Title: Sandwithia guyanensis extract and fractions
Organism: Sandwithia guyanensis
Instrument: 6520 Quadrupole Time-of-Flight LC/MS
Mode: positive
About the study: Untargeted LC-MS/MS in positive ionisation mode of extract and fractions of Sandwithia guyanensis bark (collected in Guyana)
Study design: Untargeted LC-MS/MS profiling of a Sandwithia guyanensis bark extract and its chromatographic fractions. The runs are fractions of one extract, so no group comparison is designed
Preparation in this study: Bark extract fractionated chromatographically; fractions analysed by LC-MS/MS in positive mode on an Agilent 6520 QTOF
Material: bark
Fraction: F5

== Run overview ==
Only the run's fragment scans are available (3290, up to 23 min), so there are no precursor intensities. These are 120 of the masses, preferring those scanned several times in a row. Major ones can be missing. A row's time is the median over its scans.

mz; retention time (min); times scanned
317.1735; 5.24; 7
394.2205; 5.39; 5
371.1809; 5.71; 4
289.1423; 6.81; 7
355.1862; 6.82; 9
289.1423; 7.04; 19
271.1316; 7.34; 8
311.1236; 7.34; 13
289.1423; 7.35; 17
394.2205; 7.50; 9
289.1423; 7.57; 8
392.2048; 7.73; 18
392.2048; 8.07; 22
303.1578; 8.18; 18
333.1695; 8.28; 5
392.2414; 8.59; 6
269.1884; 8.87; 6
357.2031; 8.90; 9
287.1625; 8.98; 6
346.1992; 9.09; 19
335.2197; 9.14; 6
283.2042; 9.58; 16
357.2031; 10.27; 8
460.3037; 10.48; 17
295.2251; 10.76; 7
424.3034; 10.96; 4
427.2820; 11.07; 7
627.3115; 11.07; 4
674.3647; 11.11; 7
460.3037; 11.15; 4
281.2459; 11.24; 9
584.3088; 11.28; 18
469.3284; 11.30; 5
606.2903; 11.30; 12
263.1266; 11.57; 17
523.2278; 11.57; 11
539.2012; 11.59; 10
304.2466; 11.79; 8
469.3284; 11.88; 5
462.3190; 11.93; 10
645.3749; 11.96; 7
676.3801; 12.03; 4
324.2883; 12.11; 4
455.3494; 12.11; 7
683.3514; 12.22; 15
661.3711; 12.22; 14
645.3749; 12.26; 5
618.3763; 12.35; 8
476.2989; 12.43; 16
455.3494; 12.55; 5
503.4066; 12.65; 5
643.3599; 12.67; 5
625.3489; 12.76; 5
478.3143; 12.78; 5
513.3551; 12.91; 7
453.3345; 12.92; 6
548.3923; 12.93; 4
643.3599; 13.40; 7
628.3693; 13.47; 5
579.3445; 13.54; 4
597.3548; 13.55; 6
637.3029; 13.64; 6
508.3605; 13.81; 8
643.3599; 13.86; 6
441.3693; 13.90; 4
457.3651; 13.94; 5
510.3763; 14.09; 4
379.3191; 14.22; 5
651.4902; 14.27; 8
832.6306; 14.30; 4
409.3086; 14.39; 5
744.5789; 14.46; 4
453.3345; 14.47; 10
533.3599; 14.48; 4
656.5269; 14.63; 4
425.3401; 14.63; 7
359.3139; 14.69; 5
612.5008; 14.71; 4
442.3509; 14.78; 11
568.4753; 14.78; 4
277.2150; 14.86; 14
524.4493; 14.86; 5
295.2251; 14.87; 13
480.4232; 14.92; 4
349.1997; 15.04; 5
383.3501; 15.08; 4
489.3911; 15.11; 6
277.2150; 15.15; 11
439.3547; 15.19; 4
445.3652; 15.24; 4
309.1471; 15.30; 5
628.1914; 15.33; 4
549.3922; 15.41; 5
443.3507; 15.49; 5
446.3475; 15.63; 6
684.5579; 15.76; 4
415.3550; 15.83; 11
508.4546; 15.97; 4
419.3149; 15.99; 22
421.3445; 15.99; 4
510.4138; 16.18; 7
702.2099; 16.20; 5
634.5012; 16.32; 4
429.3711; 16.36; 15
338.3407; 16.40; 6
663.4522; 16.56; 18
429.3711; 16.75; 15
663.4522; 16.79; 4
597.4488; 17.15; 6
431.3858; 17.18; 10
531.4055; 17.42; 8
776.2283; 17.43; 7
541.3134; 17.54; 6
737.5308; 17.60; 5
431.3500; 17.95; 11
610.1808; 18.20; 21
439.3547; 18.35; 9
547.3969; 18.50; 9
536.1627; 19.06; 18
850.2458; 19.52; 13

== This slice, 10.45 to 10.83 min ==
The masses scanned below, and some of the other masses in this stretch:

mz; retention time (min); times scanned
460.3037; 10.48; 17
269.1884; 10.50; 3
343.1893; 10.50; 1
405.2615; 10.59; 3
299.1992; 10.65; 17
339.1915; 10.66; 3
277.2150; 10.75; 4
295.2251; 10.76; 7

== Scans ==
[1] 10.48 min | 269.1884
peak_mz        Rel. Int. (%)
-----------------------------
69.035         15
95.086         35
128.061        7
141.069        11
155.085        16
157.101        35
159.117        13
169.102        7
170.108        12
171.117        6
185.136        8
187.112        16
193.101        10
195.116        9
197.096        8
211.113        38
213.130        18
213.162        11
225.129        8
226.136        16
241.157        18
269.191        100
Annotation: Ion formula C19H25O+; adduct and structure open. (p = 0.97).
Annotated peaks: 269.191 C19H25O+ (precursor); 226.136 C16H18O+•; 211.113 C15H15O+ (loss of C4H10); 197.096 C14H13O+ (loss of C5H12); 195.116 C15H15+ (loss of C4H10O); 187.112 C13H15O+ (loss of C6H10); 171.117 C13H15+ (loss of C6H10O); 169.102 C13H13+; 159.117 C12H15+; 157.101 C12H13+; 155.085 C12H11+; 141.069 C11H9+; 95.086 C7H11+

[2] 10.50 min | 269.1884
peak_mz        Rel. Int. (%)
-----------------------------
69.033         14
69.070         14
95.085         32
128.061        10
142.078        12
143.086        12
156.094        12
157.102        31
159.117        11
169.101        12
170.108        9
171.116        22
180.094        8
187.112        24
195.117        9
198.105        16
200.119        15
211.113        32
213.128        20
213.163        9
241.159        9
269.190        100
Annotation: Ion formula C19H25O+; adduct and structure open. (p = 0.97).
Annotated peaks: 269.190 C19H25O+ (precursor); 241.159 C17H21O+ (loss of C2H4); 213.163 C16H21+ (loss of C3H4O); 213.128 C15H17O+ (loss of C4H8); 211.113 C15H15O+ (loss of C4H10); 200.119 C14H16O+•; 195.117 C15H15+ (loss of C4H10O); 187.112 C13H15O+ (loss of C6H10); 180.094 C14H12+•; 171.116 C13H15+ (loss of C6H10O); 170.108 C13H14+•; 169.101 C13H13+; 159.117 C12H15+; 157.102 C12H13+; 156.094 C12H12+•; 143.086 C11H11+; 142.078 C11H10+•; 128.061 C10H8+•; 95.085 C7H11+; 69.070 C5H9+; 69.033 C4H5O+

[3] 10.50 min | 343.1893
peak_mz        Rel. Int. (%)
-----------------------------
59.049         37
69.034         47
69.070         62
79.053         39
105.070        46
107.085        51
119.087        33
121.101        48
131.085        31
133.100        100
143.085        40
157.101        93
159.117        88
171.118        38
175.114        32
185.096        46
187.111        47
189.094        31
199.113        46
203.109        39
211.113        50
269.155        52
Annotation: Ion formula probably C21H27O4+. (p = 0.86).
Annotated peaks: 269.155 C18H21O2+ (loss of C3H6O2); 211.113 C15H15O+; 187.111 C13H15O+; 185.096 C13H13O+; 159.117 C12H15+; 157.101 C12H13+; 143.085 C11H11+; 133.100 C10H13+; 131.085 C10H11+; 107.085 C8H11+; 105.070 C8H9+; 79.053 C6H7+; 69.070 C5H9+; 69.034 C4H5O+; 59.049 C3H7O+

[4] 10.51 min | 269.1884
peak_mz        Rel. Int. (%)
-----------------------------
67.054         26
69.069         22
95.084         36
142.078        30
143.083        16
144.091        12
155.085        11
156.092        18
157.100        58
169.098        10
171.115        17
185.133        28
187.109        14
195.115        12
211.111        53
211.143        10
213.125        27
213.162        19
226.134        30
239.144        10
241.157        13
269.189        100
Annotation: Low-mass fragments fit 69.069 C5H9+, 67.054 C5H7+.

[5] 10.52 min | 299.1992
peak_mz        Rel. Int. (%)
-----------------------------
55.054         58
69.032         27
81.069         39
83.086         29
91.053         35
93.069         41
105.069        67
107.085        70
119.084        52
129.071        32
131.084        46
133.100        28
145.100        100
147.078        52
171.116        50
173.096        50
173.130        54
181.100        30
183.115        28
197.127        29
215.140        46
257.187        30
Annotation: Ion formula C20H27O2+; adduct and structure open.

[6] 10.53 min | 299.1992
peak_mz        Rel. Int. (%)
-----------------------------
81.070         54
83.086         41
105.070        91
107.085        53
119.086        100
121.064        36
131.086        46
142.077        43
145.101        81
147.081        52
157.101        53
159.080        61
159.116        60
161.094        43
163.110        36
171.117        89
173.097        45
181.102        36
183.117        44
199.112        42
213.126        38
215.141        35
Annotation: Ion formula C20H27O2+; adduct and structure open. (p = 1.00).
Annotated peaks: 199.112 C14H15O+; 183.117 C14H15+; 181.102 C14H13+; 173.097 C12H13O+; 171.117 C13H15+; 159.116 C12H15+; 159.080 C11H11O+; 157.101 C12H13+; 147.081 C10H11O+; 145.101 C11H13+; 142.077 C11H10+•; 131.086 C10H11+; 121.064 C8H9O+; 119.086 C9H11+; 107.085 C8H11+; 105.070 C8H9+; 83.086 C6H11+; 81.070 C6H9+

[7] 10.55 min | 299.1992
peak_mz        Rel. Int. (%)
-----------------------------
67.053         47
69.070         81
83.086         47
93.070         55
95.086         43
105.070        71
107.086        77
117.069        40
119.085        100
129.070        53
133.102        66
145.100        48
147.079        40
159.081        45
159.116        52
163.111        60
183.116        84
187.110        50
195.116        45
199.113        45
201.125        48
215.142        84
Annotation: Ion formula C20H27O2+; adduct and structure open. (p = 1.00).
Annotated peaks: 215.142 C15H19O+ (loss of C5H8O); 199.113 C14H15O+; 163.111 C11H15O+; 159.081 C11H11O+; 133.102 C10H13+; 129.070 C10H9+; 119.085 C9H11+; 107.086 C8H11+; 105.070 C8H9+; 95.086 C7H11+; 93.070 C7H9+; 83.086 C6H11+; 69.070 C5H9+
Ranked candidates for C20H28O3 [M+H-H2O]+: 5,6-epoxyretinoate, CC(C=CC12OC1(C)CCCC2(C)C)=CC=CC(C)=CC(=O)O, p=6%; hydroxyretinoate, CC(C=CC1=C(C)C(O)CCC1(C)C)=CC=CC(C)=CC(=O)O, p=4%; other, p=90%

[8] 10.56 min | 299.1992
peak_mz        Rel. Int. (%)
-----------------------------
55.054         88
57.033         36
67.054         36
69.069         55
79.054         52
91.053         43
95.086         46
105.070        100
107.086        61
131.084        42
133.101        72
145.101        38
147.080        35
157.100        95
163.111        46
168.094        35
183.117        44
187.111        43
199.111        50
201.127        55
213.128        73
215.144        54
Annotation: Ion formula probably C20H27O2+. (p = 0.85).
Annotated peaks: 215.144 C15H19O+ (loss of C5H8O); 213.128 C15H17O+ (loss of C5H10O); 201.127 C14H17O+ (loss of C6H10O); 199.111 C14H15O+; 187.111 C13H15O+; 183.117 C14H15+; 168.094 C13H12+•; 163.111 C11H15O+; 147.080 C10H11O+; 145.101 C11H13+; 133.101 C10H13+; 107.086 C8H11+; 105.070 C8H9+; 95.086 C7H11+; 79.054 C6H7+; 69.069 C5H9+; 67.054 C5H7+; 57.033 C3H5O+; 55.054 C4H7+

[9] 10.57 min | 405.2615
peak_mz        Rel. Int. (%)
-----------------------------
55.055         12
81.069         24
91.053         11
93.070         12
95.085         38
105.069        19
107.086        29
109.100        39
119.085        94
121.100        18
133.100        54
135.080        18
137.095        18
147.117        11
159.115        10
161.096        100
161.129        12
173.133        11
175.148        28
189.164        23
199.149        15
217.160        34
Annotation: C24H37O5+; most likely C24H36O5 as [M+H]+. No structure assigned. (p = 0.86). Likely class: Prenol lipids.
Annotated peaks: 199.149 C15H19+; 189.164 C14H21+; 175.148 C13H19+; 173.133 C13H17+; 161.096 C11H13O+; 147.117 C11H15+; 135.080 C9H11O+; 133.100 C10H13+; 119.085 C9H11+; 107.086 C8H11+; 95.085 C7H11+; 93.070 C7H9+; 81.069 C6H9+; 55.055 C4H7+

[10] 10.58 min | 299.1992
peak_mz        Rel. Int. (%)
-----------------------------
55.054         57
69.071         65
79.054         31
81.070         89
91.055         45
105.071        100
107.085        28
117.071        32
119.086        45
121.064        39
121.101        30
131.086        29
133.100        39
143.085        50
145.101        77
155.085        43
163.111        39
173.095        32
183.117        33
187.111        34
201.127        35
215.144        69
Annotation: Ion formula C20H27O2+; adduct and structure open. (p = 0.98).
Annotated peaks: 215.144 C15H19O+ (loss of C5H8O); 201.127 C14H17O+ (loss of C6H10O); 187.111 C13H15O+; 183.117 C14H15+; 173.095 C12H13O+; 163.111 C11H15O+; 155.085 C12H11+; 145.101 C11H13+; 143.085 C11H11+; 133.100 C10H13+; 131.086 C10H11+; 121.064 C8H9O+; 119.086 C9H11+; 107.085 C8H11+; 105.071 C8H9+; 91.055 C7H7+; 81.070 C6H9+; 79.054 C6H7+; 69.071 C5H9+; 55.054 C4H7+

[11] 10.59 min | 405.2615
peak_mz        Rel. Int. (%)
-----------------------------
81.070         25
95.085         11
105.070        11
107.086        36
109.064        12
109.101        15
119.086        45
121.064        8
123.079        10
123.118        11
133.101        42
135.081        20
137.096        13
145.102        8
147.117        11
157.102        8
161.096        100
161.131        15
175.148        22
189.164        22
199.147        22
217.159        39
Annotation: C24H37O5+; most likely C24H36O5 as [M+H]+. No structure assigned. (p = 0.85). Likely class: Prenol lipids.
Annotated peaks: 217.159 C15H21O+; 189.164 C14H21+; 175.148 C13H19+; 161.096 C11H13O+; 157.102 C12H13+; 147.117 C11H15+; 145.102 C11H13+; 137.096 C9H13O+; 135.081 C9H11O+; 133.101 C10H13+; 123.118 C9H15+; 121.064 C8H9O+; 119.086 C9H11+; 109.101 C8H13+; 109.064 C7H9O+; 107.086 C8H11+; 105.070 C8H9+; 95.085 C7H11+; 81.070 C6H9+

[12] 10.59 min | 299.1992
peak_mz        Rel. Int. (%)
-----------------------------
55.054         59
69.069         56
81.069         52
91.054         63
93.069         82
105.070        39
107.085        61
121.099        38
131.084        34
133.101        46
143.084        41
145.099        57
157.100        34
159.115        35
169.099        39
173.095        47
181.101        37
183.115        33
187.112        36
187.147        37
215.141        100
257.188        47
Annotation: Ion formula C20H27O2+; adduct and structure open. This scan alone may not settle the call.

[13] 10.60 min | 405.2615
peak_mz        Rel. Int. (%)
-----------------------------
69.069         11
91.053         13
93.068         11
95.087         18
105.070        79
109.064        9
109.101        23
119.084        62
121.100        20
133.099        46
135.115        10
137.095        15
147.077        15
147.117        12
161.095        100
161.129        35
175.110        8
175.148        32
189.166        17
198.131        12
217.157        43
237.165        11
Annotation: Low-mass fragments fit 147.117 C11H15+, 147.077 C5H11N2O3+, 109.101 C8H13+, 105.070 C8H9+.

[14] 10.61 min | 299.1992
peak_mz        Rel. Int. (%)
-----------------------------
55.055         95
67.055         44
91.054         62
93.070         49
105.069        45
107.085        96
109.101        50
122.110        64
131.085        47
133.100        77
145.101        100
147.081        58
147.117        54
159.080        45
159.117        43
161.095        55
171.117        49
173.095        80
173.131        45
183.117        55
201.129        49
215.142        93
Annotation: Ion formula C20H27O2+; adduct and structure open. (p = 1.00).
Annotated peaks: 183.117 C14H15+; 173.095 C12H13O+; 171.117 C13H15+; 159.117 C12H15+; 159.080 C11H11O+; 147.117 C11H15+; 147.081 C10H11O+; 145.101 C11H13+; 133.100 C10H13+; 131.085 C10H11+; 109.101 C8H13+; 107.085 C8H11+; 105.069 C8H9+; 93.070 C7H9+; 91.054 C7H7+; 67.055 C5H7+; 55.055 C4H7+

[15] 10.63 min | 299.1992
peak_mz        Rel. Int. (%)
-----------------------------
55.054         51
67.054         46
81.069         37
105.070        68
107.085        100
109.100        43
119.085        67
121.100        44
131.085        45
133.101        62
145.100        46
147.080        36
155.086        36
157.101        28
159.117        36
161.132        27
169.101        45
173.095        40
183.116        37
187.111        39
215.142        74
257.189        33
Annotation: Ion formula C20H27O2+; adduct and structure open. (p = 1.00).
Annotated peaks: 257.189 C18H25O+ (loss of C2H2O); 187.111 C13H15O+; 183.116 C14H15+; 169.101 C13H13+; 161.132 C12H17+; 159.117 C12H15+; 157.101 C12H13+; 155.086 C12H11+; 147.080 C10H11O+; 145.100 C11H13+; 133.101 C10H13+; 131.085 C10H11+; 119.085 C9H11+; 107.085 C8H11+; 105.070 C8H9+; 81.069 C6H9+; 67.054 C5H7+; 55.054 C4H7+

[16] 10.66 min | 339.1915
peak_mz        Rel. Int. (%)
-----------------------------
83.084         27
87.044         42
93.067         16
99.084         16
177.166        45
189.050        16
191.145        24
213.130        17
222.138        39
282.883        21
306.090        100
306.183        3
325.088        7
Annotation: Ion formula C20H28NaO3+; adduct and structure open. Another ion of the same compound would help confirm this. Much of the strong signal is not assigned to this ion.

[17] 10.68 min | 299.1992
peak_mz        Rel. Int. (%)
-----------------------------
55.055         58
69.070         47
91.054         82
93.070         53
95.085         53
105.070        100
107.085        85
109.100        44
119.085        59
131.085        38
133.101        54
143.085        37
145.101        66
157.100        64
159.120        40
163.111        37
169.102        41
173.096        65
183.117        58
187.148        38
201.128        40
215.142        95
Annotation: Ion formula C20H27O2+; adduct and structure open. (p = 1.00).
Annotated peaks: 215.142 C15H19O+ (loss of C5H8O); 201.128 C14H17O+ (loss of C6H10O); 187.148 C14H19+; 183.117 C14H15+; 173.096 C12H13O+; 169.102 C13H13+; 163.111 C11H15O+; 145.101 C11H13+; 143.085 C11H11+; 133.101 C10H13+; 131.085 C10H11+; 119.085 C9H11+; 107.085 C8H11+; 105.070 C8H9+; 95.085 C7H11+; 93.070 C7H9+; 91.054 C7H7+; 69.070 C5H9+; 55.055 C4H7+

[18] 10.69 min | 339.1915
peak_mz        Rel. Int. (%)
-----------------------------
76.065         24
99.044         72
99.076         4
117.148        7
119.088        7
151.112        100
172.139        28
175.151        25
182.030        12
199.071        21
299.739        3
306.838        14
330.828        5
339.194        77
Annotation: Ion formula C20H28NaO3+; adduct and structure open. Another ion of the same compound would help confirm this. (p = 0.96).
Annotated peaks: 339.194 C20H28NaO3+ (precursor); 151.112 C10H15O+; 99.044 C5H7O2+

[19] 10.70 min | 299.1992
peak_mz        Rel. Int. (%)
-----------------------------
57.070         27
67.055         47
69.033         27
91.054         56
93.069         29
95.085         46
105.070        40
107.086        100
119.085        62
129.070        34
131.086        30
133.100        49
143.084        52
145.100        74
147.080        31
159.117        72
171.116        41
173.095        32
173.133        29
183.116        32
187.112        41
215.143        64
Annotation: Ion formula C20H27O2+; adduct and structure open. (p = 1.00).
Annotated peaks: 215.143 C15H19O+ (loss of C5H8O); 187.112 C13H15O+; 183.116 C14H15+; 173.133 C13H17+; 171.116 C13H15+; 159.117 C12H15+; 147.080 C10H11O+; 145.100 C11H13+; 131.086 C10H11+; 129.070 C10H9+; 119.085 C9H11+; 107.086 C8H11+; 105.070 C8H9+; 95.085 C7H11+; 93.069 C7H9+; 91.054 C7H7+; 69.033 C4H5O+; 67.055 C5H7+; 57.070 C4H9+

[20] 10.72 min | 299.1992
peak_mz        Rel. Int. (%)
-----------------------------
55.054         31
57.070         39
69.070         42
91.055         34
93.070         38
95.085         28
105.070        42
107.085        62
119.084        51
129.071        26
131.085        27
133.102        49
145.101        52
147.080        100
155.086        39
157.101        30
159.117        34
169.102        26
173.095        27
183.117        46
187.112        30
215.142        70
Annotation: Ion formula C20H27O2+; adduct and structure open. (p = 1.00).
Annotated peaks: 187.112 C13H15O+; 183.117 C14H15+; 173.095 C12H13O+; 159.117 C12H15+; 157.101 C12H13+; 155.086 C12H11+; 147.080 C10H11O+; 145.101 C11H13+; 133.102 C10H13+; 131.085 C10H11+; 129.071 C10H9+; 107.085 C8H11+; 105.070 C8H9+; 95.085 C7H11+; 93.070 C7H9+; 91.055 C7H7+; 69.070 C5H9+; 57.070 C4H9+; 55.054 C4H7+

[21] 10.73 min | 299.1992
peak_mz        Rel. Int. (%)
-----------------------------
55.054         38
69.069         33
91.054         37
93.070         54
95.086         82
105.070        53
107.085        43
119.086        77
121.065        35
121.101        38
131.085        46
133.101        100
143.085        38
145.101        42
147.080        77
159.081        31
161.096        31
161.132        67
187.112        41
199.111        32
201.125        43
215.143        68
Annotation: Ion formula C20H27O2+; adduct and structure open. (p = 1.00).
Annotated peaks: 215.143 C15H19O+ (loss of C5H8O); 199.111 C14H15O+; 187.112 C13H15O+; 161.132 C12H17+; 161.096 C11H13O+; 159.081 C11H11O+; 147.080 C10H11O+; 145.101 C11H13+; 143.085 C11H11+; 133.101 C10H13+; 131.085 C10H11+; 121.065 C8H9O+; 119.086 C9H11+; 107.085 C8H11+; 105.070 C8H9+; 95.086 C7H11+; 93.070 C7H9+; 91.054 C7H7+; 69.069 C5H9+; 55.054 C4H7+

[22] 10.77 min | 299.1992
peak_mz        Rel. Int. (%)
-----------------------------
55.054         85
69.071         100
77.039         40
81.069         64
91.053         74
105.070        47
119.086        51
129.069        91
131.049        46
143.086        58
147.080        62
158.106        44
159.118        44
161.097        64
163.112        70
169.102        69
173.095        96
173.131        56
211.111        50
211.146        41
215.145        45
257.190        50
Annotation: Ion formula probably C20H27O2+. (p = 0.87).
Annotated peaks: 257.190 C18H25O+ (loss of C2H2O); 211.111 C15H15O+ (loss of C5H12O); 173.095 C12H13O+; 169.102 C13H13+; 163.112 C11H15O+; 161.097 C11H13O+; 159.118 C12H15+; 147.080 C10H11O+; 143.086 C11H11+; 131.049 C9H7O+; 119.086 C9H11+; 105.070 C8H9+; 81.069 C6H9+; 77.039 C6H5+; 55.054 C4H7+

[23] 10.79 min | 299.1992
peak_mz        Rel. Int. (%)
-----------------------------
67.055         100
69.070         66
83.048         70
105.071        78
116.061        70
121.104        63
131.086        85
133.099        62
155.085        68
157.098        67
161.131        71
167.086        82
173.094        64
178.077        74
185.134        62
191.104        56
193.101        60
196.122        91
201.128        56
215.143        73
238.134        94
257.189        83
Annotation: Ion formula probably C20H27O2+.

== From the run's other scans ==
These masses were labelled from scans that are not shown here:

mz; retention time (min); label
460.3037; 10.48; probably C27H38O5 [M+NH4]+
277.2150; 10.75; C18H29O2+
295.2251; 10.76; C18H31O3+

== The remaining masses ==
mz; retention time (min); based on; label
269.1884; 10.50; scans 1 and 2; C19H25O+
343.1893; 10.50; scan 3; tentatively C21H27O4+
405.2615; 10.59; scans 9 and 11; probably C24H36O5 [M+H]+
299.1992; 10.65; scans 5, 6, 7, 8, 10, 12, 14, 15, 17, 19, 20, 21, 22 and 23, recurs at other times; probably C20H27O2+ (perhaps background, or a peak's tail)
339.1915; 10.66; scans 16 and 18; probably C20H28NaO3+ (the spectrum may be mixed)